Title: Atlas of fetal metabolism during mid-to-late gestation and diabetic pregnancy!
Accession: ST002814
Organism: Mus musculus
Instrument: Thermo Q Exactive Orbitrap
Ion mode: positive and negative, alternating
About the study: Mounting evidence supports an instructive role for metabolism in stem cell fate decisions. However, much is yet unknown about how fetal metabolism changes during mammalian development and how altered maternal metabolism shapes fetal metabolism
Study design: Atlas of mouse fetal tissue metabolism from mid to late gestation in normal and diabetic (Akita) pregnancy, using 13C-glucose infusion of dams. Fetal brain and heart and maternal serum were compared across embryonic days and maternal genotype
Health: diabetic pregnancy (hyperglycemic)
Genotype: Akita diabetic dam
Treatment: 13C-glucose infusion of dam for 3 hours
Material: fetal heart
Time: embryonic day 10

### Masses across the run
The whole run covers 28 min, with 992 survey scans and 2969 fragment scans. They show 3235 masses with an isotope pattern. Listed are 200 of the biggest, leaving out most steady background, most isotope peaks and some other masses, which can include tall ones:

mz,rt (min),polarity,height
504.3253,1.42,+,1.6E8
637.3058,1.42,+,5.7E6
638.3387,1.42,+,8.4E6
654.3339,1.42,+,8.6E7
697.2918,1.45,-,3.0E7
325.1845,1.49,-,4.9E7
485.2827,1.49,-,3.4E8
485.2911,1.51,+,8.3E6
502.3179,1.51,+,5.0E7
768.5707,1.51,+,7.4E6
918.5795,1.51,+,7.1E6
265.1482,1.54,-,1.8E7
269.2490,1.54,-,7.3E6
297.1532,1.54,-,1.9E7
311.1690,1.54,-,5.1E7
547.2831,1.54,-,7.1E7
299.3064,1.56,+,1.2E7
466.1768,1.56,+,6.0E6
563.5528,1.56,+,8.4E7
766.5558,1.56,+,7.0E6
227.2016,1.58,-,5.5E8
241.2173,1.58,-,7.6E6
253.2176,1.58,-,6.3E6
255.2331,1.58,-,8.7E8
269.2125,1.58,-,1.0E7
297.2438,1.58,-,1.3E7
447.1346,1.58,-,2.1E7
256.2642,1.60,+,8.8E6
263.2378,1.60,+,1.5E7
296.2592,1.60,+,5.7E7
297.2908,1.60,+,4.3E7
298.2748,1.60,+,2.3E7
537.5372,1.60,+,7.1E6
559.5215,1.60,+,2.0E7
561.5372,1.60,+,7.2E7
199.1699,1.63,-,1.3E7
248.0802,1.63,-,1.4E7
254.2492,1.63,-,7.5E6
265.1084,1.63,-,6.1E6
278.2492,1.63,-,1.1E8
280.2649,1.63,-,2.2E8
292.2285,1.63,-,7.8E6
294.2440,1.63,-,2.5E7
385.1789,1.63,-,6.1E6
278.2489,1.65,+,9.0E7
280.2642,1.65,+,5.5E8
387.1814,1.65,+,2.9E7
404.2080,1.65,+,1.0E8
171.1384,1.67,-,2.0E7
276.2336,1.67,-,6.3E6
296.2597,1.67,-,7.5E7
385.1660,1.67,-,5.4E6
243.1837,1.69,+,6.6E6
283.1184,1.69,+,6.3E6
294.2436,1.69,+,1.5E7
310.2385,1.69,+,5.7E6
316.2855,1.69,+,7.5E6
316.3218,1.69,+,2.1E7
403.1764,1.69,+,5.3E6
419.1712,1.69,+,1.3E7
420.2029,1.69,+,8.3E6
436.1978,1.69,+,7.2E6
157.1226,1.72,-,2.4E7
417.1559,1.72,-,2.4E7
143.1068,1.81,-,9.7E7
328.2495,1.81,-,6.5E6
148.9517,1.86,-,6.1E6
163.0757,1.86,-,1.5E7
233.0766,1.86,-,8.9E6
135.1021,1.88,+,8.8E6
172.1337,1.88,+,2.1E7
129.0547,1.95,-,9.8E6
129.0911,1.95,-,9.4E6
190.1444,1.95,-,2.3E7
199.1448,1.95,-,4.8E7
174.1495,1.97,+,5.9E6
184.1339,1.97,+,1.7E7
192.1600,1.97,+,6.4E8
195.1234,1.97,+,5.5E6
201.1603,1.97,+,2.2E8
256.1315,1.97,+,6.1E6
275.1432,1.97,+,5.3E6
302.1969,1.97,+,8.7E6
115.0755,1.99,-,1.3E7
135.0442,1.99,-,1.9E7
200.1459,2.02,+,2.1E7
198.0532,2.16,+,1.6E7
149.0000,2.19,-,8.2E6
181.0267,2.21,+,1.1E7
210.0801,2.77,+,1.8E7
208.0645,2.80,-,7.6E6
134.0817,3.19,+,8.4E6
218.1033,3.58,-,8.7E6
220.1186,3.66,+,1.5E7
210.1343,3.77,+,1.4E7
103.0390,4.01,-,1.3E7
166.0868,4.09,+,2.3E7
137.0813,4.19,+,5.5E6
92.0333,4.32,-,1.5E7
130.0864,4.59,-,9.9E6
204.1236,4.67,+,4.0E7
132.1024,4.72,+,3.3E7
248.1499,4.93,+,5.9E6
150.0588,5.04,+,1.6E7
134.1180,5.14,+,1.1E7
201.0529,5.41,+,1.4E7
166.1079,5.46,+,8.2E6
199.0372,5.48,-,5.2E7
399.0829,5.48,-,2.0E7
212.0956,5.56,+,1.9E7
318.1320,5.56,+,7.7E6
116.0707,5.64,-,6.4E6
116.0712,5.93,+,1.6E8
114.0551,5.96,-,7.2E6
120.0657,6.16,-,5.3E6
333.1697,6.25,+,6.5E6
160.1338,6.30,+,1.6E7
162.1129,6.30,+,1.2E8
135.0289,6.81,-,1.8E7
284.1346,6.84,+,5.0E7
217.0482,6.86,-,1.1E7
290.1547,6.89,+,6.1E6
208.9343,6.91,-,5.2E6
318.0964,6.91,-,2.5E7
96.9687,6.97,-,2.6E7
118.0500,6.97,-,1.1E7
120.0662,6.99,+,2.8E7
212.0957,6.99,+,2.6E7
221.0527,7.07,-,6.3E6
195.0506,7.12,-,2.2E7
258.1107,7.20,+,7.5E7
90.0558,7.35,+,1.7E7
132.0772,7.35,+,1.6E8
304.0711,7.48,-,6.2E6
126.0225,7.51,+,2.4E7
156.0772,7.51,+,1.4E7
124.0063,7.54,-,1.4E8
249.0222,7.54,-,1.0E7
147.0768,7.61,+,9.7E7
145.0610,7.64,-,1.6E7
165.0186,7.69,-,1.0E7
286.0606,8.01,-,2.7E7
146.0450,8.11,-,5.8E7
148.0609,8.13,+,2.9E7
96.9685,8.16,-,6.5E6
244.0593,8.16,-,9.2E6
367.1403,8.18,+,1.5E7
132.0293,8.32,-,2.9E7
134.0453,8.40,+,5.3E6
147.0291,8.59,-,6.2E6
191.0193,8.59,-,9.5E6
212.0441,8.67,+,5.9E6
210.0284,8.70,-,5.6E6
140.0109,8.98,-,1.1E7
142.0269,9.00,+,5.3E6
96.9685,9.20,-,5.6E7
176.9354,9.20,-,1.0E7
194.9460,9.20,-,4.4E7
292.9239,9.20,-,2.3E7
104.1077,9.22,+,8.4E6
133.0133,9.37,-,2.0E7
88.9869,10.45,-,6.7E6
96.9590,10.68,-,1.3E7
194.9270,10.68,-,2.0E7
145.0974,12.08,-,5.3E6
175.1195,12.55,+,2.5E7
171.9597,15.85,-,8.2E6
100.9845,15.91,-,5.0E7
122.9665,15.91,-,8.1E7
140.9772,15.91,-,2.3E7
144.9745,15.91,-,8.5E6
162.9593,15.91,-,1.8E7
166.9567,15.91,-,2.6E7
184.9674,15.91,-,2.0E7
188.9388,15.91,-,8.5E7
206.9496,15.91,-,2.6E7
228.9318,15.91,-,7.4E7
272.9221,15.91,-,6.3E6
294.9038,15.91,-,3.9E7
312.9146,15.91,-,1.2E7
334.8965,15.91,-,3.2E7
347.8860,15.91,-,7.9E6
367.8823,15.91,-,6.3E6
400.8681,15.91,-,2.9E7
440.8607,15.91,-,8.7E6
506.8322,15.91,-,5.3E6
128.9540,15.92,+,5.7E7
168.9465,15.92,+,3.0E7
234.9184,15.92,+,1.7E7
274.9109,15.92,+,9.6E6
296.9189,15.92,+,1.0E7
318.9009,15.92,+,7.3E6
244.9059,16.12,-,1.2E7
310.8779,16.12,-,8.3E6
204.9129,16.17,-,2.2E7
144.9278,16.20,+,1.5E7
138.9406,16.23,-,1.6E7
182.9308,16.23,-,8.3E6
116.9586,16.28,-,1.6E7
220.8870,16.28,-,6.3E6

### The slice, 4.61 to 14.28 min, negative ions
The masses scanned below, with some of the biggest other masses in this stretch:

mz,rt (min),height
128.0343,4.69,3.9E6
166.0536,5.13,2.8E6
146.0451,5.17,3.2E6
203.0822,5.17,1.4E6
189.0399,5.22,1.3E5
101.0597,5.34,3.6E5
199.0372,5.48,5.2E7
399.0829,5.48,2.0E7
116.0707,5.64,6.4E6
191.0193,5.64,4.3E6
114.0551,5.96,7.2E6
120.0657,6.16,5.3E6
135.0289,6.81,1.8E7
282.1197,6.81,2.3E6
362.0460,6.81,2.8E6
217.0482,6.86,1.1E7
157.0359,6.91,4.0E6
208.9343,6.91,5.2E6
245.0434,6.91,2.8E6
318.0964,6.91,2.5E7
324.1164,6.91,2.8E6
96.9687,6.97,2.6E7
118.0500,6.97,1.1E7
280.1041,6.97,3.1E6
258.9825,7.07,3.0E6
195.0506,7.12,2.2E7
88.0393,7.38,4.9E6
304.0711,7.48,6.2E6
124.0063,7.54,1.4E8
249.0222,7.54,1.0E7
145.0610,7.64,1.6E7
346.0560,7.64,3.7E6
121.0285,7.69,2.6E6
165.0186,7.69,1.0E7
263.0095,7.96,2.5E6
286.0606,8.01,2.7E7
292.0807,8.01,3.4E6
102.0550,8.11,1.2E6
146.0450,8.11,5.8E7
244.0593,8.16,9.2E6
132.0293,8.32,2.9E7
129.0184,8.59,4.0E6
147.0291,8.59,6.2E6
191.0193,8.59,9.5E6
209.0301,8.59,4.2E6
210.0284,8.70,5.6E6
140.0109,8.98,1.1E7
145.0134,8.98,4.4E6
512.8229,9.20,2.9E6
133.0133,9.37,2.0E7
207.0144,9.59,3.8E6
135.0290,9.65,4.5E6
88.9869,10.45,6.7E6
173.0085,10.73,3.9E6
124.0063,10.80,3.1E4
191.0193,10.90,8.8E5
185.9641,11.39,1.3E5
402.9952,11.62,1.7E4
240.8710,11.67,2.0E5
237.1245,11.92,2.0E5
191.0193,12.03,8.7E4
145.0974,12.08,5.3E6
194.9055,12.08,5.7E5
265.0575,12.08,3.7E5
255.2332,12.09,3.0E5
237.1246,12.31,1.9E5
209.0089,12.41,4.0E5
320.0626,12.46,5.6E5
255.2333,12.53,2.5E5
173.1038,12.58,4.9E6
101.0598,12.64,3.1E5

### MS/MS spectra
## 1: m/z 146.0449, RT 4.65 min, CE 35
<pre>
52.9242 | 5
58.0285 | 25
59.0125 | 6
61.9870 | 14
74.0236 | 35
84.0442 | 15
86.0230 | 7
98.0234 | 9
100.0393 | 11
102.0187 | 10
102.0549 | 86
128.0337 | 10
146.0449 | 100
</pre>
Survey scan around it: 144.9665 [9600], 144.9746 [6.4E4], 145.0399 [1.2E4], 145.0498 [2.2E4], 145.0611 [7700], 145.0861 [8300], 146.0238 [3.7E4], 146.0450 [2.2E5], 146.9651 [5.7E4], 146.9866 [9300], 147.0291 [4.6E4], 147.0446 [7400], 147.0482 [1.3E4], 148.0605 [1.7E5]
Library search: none. Formula: undetermined. Precursor loses H2O to 128.0337, CO2 to 102.0549, CH2O2 to 100.0393.

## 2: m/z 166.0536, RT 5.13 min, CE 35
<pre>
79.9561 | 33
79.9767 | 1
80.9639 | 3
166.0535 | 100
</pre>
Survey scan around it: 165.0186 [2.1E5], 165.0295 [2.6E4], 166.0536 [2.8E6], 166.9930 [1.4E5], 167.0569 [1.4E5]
Likely inorganic or metal-containing ion. This scan alone may not settle the call.

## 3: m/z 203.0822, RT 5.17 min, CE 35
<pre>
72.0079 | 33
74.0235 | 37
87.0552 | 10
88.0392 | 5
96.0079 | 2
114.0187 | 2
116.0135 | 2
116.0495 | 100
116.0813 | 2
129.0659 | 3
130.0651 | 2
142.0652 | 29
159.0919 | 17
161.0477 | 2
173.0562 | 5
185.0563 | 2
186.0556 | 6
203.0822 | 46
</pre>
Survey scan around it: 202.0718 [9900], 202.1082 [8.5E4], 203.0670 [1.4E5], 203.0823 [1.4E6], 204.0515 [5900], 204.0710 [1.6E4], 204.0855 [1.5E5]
Ion formula probably C11H11N2O2-. This spectrum alone may not be enough to confirm it.

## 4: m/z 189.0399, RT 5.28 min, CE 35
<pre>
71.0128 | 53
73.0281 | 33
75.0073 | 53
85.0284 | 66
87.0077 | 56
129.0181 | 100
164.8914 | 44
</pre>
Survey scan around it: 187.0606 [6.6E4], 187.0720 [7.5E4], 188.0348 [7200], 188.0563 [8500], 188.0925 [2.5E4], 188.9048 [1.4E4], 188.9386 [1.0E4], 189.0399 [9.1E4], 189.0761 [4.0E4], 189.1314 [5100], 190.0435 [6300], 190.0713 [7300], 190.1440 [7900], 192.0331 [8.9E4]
Ion formula probably C7H9O6-. This scan alone may not settle the call.

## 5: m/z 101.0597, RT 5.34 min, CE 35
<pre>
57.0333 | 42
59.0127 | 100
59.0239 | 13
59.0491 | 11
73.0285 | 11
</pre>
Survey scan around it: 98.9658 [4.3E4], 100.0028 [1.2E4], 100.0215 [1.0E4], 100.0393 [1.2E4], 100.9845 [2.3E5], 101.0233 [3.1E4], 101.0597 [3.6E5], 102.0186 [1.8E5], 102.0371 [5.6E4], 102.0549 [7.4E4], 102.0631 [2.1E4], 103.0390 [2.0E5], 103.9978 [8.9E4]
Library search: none. Formula: undetermined. Precursor loses C2H4 to 73.0285, C2H2O to 59.0491, C3H6 to 59.0127.

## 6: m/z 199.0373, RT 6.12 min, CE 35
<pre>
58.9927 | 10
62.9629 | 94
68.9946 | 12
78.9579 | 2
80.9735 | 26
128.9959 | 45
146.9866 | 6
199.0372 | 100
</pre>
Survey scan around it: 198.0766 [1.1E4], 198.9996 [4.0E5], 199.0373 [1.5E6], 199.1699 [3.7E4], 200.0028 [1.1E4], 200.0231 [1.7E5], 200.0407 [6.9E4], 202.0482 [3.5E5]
Ion formula probably C5H12O6P-.

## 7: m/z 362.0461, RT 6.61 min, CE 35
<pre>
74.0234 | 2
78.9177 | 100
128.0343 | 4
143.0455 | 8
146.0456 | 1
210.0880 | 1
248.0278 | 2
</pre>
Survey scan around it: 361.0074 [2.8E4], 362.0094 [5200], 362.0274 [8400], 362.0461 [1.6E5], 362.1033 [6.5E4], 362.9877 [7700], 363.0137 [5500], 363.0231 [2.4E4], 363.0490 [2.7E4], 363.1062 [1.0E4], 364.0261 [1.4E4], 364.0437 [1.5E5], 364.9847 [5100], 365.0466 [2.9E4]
Likely inorganic or metal-containing ion.

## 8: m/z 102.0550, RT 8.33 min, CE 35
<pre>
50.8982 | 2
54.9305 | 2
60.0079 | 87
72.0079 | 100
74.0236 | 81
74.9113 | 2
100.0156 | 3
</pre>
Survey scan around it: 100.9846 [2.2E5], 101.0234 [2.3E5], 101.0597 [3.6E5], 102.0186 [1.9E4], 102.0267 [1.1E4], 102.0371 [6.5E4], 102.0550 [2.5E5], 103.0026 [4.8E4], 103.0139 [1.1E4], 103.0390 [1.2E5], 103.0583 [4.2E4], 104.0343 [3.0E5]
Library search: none. Formula: undetermined. Precursor loses C2H4 to 74.0236, C3H6 to 60.0079.

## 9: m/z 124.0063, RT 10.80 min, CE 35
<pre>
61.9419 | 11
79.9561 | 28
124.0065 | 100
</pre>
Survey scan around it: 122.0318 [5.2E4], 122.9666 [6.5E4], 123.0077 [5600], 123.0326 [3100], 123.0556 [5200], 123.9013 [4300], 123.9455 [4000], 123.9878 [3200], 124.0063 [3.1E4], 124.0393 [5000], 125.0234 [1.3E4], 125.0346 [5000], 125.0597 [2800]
Likely inorganic or metal-containing ion. This scan alone may not settle the call.

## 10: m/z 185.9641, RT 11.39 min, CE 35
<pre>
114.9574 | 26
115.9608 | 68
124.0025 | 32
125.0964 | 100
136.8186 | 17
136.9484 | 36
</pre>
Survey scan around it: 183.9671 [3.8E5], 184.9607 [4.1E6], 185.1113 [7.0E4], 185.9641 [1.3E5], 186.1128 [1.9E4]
Likely inorganic or metal-containing ion.

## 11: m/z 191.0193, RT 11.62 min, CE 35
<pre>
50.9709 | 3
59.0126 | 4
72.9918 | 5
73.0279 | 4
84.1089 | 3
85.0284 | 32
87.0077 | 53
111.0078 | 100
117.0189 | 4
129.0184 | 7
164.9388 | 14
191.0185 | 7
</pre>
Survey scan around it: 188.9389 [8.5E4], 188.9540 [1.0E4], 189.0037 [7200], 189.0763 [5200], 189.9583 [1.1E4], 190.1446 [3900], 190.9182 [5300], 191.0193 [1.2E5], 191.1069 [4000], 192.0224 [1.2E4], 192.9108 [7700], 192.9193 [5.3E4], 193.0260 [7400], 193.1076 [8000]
Ion formula probably C6H7O7-. This scan alone may not settle the call.

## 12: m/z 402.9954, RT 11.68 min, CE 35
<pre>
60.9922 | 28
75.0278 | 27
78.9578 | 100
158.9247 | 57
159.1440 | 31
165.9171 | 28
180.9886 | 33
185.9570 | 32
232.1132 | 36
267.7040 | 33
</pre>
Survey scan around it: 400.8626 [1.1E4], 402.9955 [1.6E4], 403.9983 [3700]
Ion formula probably C9H13N2O12P2-. Some main peaks are unassigned, so the spectrum may be mixed.

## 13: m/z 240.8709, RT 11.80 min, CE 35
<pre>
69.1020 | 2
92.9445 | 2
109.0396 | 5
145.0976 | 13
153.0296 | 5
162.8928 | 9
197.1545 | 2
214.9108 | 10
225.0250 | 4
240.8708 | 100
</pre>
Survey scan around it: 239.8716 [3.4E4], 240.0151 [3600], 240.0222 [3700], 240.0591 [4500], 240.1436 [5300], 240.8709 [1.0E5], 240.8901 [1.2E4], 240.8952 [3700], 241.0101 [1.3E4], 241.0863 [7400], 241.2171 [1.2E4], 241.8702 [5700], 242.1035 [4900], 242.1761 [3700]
Likely inorganic or metal-containing ion. This scan alone may not settle the call.

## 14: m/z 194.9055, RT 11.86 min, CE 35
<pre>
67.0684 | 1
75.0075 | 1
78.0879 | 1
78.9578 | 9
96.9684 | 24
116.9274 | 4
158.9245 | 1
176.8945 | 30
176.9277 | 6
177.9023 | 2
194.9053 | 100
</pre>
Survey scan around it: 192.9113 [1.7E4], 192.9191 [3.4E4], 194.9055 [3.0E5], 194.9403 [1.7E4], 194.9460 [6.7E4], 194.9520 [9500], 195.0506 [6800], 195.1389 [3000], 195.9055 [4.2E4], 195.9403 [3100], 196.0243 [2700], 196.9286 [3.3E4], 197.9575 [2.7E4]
Likely inorganic or metal-containing ion.

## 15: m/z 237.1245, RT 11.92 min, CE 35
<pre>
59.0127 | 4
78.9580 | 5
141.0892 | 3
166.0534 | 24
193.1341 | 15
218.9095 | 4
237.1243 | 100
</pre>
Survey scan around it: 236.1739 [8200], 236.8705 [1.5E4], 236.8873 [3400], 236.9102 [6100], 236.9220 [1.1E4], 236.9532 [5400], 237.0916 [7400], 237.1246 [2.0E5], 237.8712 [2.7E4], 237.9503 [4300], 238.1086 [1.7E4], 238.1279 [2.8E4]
Ion formula probably C12H17N2O3-. This scan alone may not settle the call.

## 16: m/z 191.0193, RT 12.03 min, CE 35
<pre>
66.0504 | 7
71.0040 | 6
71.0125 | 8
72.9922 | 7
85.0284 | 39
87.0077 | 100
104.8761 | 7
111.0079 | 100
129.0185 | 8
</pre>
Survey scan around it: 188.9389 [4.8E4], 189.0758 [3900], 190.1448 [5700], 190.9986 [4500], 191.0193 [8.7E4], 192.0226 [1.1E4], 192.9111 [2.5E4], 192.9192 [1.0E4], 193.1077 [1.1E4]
Composition C6H7O7-; not identified further. This scan alone may not settle the call.

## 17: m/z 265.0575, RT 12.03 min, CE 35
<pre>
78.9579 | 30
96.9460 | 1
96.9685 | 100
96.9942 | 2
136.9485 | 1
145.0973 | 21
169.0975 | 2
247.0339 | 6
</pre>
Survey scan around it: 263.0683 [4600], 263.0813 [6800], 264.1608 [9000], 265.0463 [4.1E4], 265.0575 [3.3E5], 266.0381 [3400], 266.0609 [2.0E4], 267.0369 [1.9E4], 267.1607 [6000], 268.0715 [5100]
Likely inorganic or metal-containing ion.

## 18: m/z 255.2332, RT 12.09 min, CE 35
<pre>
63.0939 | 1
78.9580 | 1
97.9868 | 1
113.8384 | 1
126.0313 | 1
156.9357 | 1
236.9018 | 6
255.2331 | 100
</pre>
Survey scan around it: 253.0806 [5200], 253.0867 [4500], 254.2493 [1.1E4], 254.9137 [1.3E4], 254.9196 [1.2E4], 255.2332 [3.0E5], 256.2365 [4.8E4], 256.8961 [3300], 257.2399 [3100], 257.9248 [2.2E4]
Composition C16H31O2-; not identified further.

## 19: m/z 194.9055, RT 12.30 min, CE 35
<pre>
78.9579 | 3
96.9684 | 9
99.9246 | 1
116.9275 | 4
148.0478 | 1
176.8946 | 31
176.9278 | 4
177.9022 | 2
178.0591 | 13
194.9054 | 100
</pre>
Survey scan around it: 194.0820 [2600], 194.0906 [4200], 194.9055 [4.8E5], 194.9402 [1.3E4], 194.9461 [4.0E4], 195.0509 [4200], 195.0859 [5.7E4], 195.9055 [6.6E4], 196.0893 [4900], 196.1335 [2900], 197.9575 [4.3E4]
Likely inorganic or metal-containing ion.

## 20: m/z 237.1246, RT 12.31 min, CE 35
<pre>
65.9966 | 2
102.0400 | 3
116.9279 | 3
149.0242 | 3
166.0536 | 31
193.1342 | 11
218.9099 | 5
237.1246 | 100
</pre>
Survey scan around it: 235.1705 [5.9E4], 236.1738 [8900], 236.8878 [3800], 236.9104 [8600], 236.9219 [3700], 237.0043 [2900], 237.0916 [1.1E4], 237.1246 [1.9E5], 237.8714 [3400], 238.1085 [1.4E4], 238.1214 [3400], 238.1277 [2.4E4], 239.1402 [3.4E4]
Ion formula probably C12H17N2O3-. This scan alone may not settle the call.

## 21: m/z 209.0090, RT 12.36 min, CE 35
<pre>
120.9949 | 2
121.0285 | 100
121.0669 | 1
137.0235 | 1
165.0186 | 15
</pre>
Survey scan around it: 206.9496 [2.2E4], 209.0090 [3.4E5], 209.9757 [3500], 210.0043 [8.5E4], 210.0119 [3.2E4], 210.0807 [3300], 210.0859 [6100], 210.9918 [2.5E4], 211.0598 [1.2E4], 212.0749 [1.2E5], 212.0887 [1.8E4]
Ion formula probably C9H5O6-. This scan alone may not settle the call.

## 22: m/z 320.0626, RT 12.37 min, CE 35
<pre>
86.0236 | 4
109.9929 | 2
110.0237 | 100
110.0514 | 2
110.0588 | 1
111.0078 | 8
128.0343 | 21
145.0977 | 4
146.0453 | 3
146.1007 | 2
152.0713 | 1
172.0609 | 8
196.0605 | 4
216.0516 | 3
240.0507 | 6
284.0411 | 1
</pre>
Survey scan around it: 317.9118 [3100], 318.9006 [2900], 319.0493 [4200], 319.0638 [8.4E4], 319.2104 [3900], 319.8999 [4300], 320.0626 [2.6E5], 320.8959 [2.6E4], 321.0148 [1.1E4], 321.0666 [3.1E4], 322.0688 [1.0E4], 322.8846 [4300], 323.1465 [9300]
Ion formula probably C11H14NO10-. Another ion of the same compound would help confirm this.

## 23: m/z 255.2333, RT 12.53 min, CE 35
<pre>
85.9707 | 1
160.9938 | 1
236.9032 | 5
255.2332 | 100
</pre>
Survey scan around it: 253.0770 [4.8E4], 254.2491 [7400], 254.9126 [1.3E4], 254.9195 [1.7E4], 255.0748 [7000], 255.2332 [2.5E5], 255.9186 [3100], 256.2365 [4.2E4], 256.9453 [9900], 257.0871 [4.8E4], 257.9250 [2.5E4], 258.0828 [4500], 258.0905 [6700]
Ion formula probably C16H31O2-.

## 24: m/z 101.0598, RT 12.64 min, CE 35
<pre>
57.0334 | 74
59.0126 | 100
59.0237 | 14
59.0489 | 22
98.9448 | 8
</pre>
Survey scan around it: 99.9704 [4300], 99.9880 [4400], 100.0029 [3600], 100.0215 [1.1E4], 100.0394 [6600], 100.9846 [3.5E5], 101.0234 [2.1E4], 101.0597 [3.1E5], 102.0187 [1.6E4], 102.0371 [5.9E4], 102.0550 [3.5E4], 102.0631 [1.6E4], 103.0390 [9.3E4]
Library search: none. Formula: undetermined. Precursor loses C3H6 to 59.0126. The spectrum may be mixed.

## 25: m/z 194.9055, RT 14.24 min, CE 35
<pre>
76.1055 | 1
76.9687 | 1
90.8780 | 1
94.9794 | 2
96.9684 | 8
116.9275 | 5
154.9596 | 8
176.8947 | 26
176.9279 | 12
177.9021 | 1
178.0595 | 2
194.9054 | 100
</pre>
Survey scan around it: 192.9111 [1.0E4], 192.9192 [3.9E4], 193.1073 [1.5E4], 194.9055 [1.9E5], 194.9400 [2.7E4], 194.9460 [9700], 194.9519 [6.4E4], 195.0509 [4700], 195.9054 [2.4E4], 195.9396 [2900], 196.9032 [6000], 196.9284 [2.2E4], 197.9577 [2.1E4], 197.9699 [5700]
Likely inorganic or metal-containing ion.

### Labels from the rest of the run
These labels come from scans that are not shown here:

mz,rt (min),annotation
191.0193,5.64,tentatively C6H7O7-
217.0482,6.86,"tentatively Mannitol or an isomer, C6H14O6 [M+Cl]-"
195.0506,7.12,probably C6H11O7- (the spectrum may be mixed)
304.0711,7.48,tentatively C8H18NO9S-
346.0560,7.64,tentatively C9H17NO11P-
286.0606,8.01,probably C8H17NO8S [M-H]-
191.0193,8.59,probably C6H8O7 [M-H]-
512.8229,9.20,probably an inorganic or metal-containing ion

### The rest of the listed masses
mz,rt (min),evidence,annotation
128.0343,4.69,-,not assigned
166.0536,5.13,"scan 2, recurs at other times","probably an inorganic or metal-containing ion (perhaps background, or a peak's tail)"
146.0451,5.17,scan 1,not assigned
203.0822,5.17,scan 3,tentatively C11H11N2O2-
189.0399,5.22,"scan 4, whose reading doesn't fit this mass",not assigned
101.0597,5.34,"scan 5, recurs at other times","not assigned (perhaps background, or a peak's tail)"
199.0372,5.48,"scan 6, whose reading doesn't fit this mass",not assigned
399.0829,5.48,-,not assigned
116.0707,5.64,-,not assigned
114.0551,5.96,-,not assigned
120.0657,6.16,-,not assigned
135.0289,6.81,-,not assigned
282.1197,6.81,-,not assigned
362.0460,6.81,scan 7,probably an inorganic or metal-containing ion
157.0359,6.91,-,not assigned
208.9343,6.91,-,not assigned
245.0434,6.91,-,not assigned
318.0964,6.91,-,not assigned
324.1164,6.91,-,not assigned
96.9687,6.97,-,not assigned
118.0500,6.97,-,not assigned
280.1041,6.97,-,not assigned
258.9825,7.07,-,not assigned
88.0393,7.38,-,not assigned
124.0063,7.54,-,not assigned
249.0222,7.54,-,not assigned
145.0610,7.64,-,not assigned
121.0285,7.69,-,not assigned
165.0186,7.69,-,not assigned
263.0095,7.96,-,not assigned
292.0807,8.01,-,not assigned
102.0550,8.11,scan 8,not assigned
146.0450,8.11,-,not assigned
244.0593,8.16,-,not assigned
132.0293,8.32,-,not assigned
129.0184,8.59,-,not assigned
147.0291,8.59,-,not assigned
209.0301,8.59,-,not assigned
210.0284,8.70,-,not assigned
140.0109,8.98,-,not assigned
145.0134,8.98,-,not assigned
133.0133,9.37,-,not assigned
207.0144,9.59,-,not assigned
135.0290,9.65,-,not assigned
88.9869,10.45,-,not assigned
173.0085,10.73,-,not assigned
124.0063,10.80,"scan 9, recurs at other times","probably an inorganic or metal-containing ion (perhaps background, or a peak's tail)"
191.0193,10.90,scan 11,tentatively C6H7O7-
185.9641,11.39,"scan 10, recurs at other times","probably an inorganic or metal-containing ion (perhaps background, or a peak's tail)"
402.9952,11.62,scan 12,tentatively C9H13N2O12P2- (the spectrum may be mixed)
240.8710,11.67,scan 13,probably an inorganic or metal-containing ion
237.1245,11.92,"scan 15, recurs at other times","tentatively C12H17N2O3- (perhaps background, or a peak's tail)"
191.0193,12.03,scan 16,probably C6H7O7-
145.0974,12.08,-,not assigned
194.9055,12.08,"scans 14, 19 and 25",probably an inorganic or metal-containing ion
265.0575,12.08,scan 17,probably an inorganic or metal-containing ion
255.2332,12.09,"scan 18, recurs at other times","probably C16H31O2- (perhaps background, or a peak's tail)"
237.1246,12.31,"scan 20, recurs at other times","tentatively C12H17N2O3- (perhaps background, or a peak's tail)"
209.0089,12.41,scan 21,tentatively C9H5O6-
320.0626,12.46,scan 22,tentatively C11H14NO10-
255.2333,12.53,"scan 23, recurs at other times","tentatively C16H31O2- (perhaps background, or a peak's tail)"
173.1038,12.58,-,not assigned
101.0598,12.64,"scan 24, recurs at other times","not assigned (perhaps background, or a peak's tail)"